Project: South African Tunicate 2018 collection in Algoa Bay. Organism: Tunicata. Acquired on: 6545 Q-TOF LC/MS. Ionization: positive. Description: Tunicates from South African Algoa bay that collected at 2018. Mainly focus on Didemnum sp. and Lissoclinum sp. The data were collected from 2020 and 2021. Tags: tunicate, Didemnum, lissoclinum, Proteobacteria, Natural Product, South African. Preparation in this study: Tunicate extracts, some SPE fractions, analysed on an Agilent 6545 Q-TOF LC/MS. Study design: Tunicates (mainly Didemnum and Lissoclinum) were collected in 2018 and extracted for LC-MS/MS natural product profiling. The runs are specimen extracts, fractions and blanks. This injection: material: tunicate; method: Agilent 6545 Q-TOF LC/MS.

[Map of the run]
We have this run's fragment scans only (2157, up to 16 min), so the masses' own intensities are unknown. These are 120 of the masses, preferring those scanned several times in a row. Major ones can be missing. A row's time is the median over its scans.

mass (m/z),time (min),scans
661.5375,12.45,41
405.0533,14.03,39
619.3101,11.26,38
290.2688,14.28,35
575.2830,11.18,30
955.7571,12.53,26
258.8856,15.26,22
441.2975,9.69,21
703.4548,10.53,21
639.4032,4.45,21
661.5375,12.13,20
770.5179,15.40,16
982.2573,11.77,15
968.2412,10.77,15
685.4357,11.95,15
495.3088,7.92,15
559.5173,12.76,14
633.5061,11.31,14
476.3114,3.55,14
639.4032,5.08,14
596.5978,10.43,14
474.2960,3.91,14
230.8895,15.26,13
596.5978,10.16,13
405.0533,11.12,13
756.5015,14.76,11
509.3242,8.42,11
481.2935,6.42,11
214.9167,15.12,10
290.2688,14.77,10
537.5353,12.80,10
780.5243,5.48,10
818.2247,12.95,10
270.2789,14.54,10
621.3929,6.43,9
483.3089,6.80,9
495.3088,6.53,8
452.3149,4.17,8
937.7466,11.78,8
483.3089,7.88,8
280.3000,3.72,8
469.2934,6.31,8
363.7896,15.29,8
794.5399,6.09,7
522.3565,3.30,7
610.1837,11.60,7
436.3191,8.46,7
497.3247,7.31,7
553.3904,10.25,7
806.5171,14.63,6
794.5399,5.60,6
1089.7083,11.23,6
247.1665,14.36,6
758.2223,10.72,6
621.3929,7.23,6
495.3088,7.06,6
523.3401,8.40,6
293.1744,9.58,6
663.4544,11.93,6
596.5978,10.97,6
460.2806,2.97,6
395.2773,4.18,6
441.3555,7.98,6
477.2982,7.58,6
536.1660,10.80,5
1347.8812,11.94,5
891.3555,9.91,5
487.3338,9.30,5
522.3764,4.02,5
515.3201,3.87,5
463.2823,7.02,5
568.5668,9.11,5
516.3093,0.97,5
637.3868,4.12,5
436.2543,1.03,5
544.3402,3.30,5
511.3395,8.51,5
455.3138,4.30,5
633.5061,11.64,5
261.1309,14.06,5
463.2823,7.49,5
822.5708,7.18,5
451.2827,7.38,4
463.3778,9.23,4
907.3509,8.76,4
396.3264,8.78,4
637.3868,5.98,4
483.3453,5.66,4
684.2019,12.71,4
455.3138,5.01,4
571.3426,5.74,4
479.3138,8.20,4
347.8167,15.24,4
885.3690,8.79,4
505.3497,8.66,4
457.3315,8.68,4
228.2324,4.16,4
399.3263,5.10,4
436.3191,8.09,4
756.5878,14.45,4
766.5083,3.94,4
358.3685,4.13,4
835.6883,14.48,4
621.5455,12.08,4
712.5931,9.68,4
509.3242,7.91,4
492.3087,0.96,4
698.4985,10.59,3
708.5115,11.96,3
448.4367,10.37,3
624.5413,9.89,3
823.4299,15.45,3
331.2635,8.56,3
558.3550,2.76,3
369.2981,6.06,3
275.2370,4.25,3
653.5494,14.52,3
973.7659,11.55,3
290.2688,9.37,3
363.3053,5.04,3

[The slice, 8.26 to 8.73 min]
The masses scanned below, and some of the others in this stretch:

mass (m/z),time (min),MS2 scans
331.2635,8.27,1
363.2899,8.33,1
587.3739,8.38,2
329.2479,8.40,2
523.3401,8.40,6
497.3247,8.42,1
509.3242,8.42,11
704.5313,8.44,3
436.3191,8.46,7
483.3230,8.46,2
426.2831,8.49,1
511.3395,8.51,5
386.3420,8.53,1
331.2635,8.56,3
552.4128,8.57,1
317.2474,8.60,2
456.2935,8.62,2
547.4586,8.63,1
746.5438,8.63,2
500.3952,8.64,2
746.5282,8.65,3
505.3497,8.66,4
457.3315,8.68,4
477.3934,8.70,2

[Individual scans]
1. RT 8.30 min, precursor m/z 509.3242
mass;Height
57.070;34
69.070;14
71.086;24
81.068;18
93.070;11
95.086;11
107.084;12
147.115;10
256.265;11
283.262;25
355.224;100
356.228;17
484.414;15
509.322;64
Tentative composition C30H46NaO5+.
Peak assignments: 509.322 = C30H46NaO5+ (precursor); 355.224 = C21H32NaO3+ (loss of C9H14O2); 283.262 = C18H35O2+; 95.086 = C7H11+; 93.070 = C7H9+; 71.086 = C5H11+; 69.070 = C5H9+; 57.070 = C4H9+

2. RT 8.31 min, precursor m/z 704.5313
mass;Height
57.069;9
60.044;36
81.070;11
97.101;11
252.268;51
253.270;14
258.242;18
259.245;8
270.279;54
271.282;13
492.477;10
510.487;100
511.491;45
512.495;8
[M+H]+ of C38H73NO10; a weak lead is Alpha-Galactouronosylceramide II, CCCCCCCCCCCCCCCC(O)C(COC1OC(C(=O)O)C(O)C(O)C1O)NC(=O)C(O)CCCCCCCCCCCC or something close to it. Class: Sphingolipids.
Peak assignments: 510.487 = C32H64NO3+ (loss of C6H10O7); 492.477 = C32H62NO2+; 270.279 = C17H36NO+; 258.242 = C15H32NO2+; 252.268 = C17H34N+; 97.101 = C7H13+; 81.070 = C6H9+; 60.044 = C2H6NO+; 57.069 = C4H9+
Ranked candidates for C38H73NO10 [M+H]+: Alpha-Galactouronosylceramide II, CCCCCCCCCCCCCCCC(O)C(COC1OC(C(=O)O)C(O)C(O)C1O)NC(=O)C(O)CCCCCCCCCCCC (0.31); not listed (0.69)

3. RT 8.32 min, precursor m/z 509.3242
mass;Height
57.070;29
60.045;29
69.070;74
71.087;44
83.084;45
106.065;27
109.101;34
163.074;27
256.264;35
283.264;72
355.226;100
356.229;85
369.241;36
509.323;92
Tentative composition C30H46NaO5+. This scan alone may not settle the call.
Peak assignments: 509.323 = C30H46NaO5+ (precursor); 355.226 = C23H31O3+ (loss of C7H15NaO2); 283.264 = C18H35O2+; 163.074 = C10H11O2+; 109.101 = C8H13+; 69.070 = C5H9+; 57.070 = C4H9+

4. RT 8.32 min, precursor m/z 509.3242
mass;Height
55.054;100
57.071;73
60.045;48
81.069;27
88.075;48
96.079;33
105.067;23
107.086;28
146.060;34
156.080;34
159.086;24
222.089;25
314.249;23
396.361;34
Tentative composition C30H46NaO5+. This scan alone may not settle the call.

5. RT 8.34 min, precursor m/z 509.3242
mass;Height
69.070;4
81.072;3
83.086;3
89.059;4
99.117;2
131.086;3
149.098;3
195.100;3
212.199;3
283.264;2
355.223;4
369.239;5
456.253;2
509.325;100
Tentative composition C30H46NaO5+.

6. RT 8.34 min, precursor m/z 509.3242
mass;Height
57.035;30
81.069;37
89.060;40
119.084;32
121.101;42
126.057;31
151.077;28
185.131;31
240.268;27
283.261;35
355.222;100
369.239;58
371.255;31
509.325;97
Low-mass fragments fit 121.101 C9H13+, 89.060 C4H9O2+, 81.069 C6H9+. No confident formula. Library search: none.

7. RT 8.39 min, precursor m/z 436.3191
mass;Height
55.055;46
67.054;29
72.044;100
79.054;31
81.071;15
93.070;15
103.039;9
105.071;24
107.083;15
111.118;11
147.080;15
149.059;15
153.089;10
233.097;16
Low-mass fragments fit 103.039 C4H7O3+, 93.070 C7H9+, 79.054 C6H7+, 72.044 C3H6NO+, 67.054 C5H7+, 55.055 C4H7+. No confident formula. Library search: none.

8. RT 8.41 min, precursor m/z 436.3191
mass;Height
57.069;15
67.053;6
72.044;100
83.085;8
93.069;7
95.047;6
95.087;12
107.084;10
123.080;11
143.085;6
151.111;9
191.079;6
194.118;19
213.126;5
Low-mass fragments fit 143.085 C11H11+, 93.069 C7H9+, 83.085 C6H11+, 72.044 C3H6NO+, 57.069 C4H9+. Ranked ion formulas (unconfirmed): C29H42NO2+ 0.15. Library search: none.

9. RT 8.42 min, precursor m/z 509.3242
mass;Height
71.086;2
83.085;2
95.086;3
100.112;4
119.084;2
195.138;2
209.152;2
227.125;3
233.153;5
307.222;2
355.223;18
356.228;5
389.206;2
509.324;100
Tentative composition C30H46NaO5+.
Peak assignments: 509.324 = C30H46NaO5+ (precursor); 355.223 = C21H32NaO3+ (loss of C9H14O2); 307.222 = C17H32NaO3+; 233.153 = C15H21O2+; 227.125 = C10H20NaO4+; 209.152 = C13H21O2+; 195.138 = C12H19O2+; 83.085 = C6H11+; 71.086 = C5H11+

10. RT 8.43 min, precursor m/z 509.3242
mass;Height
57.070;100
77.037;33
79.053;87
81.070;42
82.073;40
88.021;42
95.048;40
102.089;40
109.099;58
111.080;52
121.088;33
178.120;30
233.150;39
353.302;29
Tentative composition C30H46NaO5+.
Peak assignments: 233.150 = C13H22NaO2+; 111.080 = C7H11O+; 95.048 = C6H7O+; 81.070 = C6H9+; 79.053 = C6H7+; 57.070 = C4H9+

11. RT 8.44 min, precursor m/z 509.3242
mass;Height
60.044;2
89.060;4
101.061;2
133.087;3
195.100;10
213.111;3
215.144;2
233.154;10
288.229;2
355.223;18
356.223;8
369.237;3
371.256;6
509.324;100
Tentative composition C30H46NaO5+. This scan alone may not settle the call.
Peak assignments: 509.324 = C30H46NaO5+ (precursor); 355.223 = C21H32NaO3+ (loss of C9H14O2); 233.154 = C15H21O2+; 213.111 = C11H17O4+

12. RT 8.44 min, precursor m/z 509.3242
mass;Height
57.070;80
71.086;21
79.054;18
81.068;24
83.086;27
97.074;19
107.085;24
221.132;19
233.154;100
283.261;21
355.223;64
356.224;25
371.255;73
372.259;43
Tentative composition C30H46NaO5+. This scan alone may not settle the call.
Peak assignments: 355.223 = C21H32NaO3+ (loss of C9H14O2); 283.261 = C18H35O2+; 233.154 = C15H21O2+; 221.132 = C17H17+; 107.085 = C8H11+; 83.086 = C6H11+; 79.054 = C6H7+; 71.086 = C5H11+; 57.070 = C4H9+

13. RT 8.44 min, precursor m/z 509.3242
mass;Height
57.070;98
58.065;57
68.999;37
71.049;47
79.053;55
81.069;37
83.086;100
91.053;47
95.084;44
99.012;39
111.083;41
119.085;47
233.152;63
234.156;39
Tentative composition C30H46NaO5+.
Peak assignments: 233.152 = C15H21O2+; 119.085 = C9H11+; 91.053 = C7H7+; 83.086 = C6H11+; 81.069 = C6H9+; 79.053 = C6H7+; 71.049 = C4H7O+; 57.070 = C4H9+

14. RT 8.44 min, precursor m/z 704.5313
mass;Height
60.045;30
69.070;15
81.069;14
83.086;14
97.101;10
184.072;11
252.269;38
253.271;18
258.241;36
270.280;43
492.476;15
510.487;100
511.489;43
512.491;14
[M+H]+ of C38H73NO10; a weak lead is Alpha-Galactouronosylceramide II, CCCCCCCCCCCCCCCC(O)C(COC1OC(C(=O)O)C(O)C(O)C1O)NC(=O)C(O)CCCCCCCCCCCC or something close to it. Class: Sphingolipids.
Peak assignments: 510.487 = C32H64NO3+ (loss of C6H10O7); 492.476 = C32H62NO2+; 270.280 = C17H36NO+; 258.241 = C15H32NO2+; 252.269 = C17H34N+; 97.101 = C7H13+; 83.086 = C6H11+; 81.069 = C6H9+; 69.070 = C5H9+; 60.045 = C2H6NO+
Ranked candidates for C38H73NO10 [M+H]+: Alpha-Galactouronosylceramide II, CCCCCCCCCCCCCCCC(O)C(COC1OC(C(=O)O)C(O)C(O)C1O)NC(=O)C(O)CCCCCCCCCCCC (0.31); not listed (0.69)

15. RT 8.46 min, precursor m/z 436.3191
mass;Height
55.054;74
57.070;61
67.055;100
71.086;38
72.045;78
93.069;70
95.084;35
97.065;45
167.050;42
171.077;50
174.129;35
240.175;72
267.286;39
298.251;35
Low-mass fragments fit 97.065 C6H9O+, 93.069 C7H9+, 72.045 C3H6NO+, 71.086 C5H11+, 67.055 C5H7+, 57.070 C4H9+, 55.054 C4H7+. Ranked ion formulas (unconfirmed): C22H47NO5P+ 0.15. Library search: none.

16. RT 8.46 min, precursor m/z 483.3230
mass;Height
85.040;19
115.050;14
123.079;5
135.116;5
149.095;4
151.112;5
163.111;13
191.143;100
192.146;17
Low-mass fragments fit 115.050 C4H7N2O2+, 85.040 C3H5N2O+. Ranked ion formulas (unconfirmed): C29H43N2O4+ 0.24. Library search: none.

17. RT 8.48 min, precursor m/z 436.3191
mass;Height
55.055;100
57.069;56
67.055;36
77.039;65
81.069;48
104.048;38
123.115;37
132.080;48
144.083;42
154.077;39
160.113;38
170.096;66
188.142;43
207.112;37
Low-mass fragments fit 170.096 C12H12N+, 132.080 C9H10N+, 104.048 C7H6N+, 81.069 C6H9+, 77.039 C6H5+, 67.055 C5H7+, 57.069 C4H9+, 55.055 C4H7+. No confident formula. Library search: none.

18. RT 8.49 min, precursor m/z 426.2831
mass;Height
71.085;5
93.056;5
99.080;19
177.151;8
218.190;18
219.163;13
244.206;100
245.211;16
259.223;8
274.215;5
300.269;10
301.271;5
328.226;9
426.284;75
Low-mass fragments fit 71.085 C5H11+. Ranked ion formulas (unconfirmed): C23H40NO6+ 0.15. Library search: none.

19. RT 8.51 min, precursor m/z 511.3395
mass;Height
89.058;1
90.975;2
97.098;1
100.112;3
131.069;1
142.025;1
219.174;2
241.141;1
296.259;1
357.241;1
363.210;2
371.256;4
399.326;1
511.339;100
Tentative composition C30H48NaO5+. This scan alone may not settle the call.
Peak assignments: 511.339 = C30H48NaO5+ (precursor); 399.326 = C27H43O2+ (loss of C3H5NaO3); 241.141 = C11H22NaO4+; 219.174 = C15H23O+; 142.025 = C6H6O4+•; 131.069 = C6H11O3+

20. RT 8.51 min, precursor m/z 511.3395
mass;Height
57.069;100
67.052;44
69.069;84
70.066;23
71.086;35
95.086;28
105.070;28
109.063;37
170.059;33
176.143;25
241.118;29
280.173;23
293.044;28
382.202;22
Low-mass fragments fit 105.070 C8H9+, 71.086 C5H11+, 69.069 C5H9+, 57.069 C4H9+. No confident formula. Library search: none.

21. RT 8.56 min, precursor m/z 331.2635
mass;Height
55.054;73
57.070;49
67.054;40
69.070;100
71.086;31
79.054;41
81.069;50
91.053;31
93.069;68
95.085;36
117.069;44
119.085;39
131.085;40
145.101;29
Likely formula C22H34O2 ([M+H]+, ion C22H35O2+).
Peak assignments: 145.101 = C11H13+ (loss of C11H22O2); 131.085 = C10H11+; 119.085 = C9H11+; 117.069 = C9H9+; 95.085 = C7H11+; 91.053 = C7H7+; 81.069 = C6H9+; 79.054 = C6H7+; 71.086 = C5H11+; 69.070 = C5H9+; 67.054 = C5H7+; 57.070 = C4H9+; 55.054 = C4H7+

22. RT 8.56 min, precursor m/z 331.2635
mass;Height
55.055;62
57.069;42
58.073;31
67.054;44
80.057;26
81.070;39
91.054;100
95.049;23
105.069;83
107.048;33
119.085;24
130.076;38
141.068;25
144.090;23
Tentatively the lipid FA 20:5 ethyl ester (C22H34O2, [M+H]+).
Peak assignments: 119.085 = C9H11+; 107.048 = C7H7O+; 105.069 = C8H9+; 95.049 = C6H7O+; 91.054 = C7H7+; 81.070 = C6H9+; 67.054 = C5H7+; 57.069 = C4H9+; 55.055 = C4H7+

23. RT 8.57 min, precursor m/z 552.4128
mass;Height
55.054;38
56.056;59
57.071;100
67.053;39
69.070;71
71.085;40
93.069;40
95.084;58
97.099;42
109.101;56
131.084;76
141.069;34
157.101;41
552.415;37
Tentative composition C32H55N3NaO3+. Another ion of the same compound would help confirm this.
Peak assignments: 552.415 = C32H55N3NaO3+ (precursor); 157.101 = C12H13+; 141.069 = C11H9+; 109.101 = C8H13+; 93.069 = C7H9+; 71.085 = C5H11+; 69.070 = C5H9+; 57.071 = C4H9+; 55.054 = C4H7+

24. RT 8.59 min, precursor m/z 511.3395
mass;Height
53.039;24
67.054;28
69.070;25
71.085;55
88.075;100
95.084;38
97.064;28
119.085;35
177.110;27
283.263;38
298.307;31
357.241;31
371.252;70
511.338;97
Low-mass fragments fit 119.085 C9H11+, 95.084 C7H11+, 88.075 C4H10NO+, 71.085 C5H11+, 69.070 C5H9+, 67.054 C5H7+. No confident formula. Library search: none.

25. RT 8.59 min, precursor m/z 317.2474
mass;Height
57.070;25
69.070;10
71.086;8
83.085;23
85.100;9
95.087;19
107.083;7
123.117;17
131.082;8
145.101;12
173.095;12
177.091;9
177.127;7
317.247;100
The ion is C21H33O2+.

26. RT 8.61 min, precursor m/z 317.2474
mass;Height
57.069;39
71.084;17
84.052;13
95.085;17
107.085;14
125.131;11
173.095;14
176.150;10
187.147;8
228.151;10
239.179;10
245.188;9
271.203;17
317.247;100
The ion is C21H33O2+.

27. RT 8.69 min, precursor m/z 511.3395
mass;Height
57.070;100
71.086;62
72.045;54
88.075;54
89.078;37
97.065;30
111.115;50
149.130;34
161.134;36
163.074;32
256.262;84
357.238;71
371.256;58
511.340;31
Tentative composition C30H48NaO5+. This scan alone may not settle the call.

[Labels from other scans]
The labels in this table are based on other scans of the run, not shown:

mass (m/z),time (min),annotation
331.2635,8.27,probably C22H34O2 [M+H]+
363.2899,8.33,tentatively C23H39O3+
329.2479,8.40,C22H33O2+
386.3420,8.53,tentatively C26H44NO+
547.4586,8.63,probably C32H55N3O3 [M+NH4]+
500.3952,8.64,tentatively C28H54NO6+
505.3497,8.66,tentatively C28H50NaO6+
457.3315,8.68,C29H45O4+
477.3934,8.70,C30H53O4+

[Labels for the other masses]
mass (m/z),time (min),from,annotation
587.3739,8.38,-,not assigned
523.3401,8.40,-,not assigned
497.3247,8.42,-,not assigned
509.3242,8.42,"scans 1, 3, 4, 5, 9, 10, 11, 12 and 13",tentatively C30H46NaO5+
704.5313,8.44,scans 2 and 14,"tentatively Alpha-Galactouronosylceramide II or an isomer, C38H73NO10 [M+H]+"
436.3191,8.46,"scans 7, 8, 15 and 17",not assigned
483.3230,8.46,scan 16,not assigned
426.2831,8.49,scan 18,not assigned
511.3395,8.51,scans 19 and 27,tentatively C30H48NaO5+
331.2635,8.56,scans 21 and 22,"tentatively FA 20:5 ethyl ester, C22H34O2 [M+H]+"
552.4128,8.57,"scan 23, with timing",probably [M+Na]+ of the molecule that gives 547.4586 (C32H55N3O3)
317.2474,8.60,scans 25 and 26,probably C21H33O2+
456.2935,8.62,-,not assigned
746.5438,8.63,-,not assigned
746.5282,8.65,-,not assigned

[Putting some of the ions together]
- At 8.63 min, 2 masses probably come from one molecule, C32H55N3O3: 547.4586 [M+NH4]+ and 552.4128 [M+Na]+.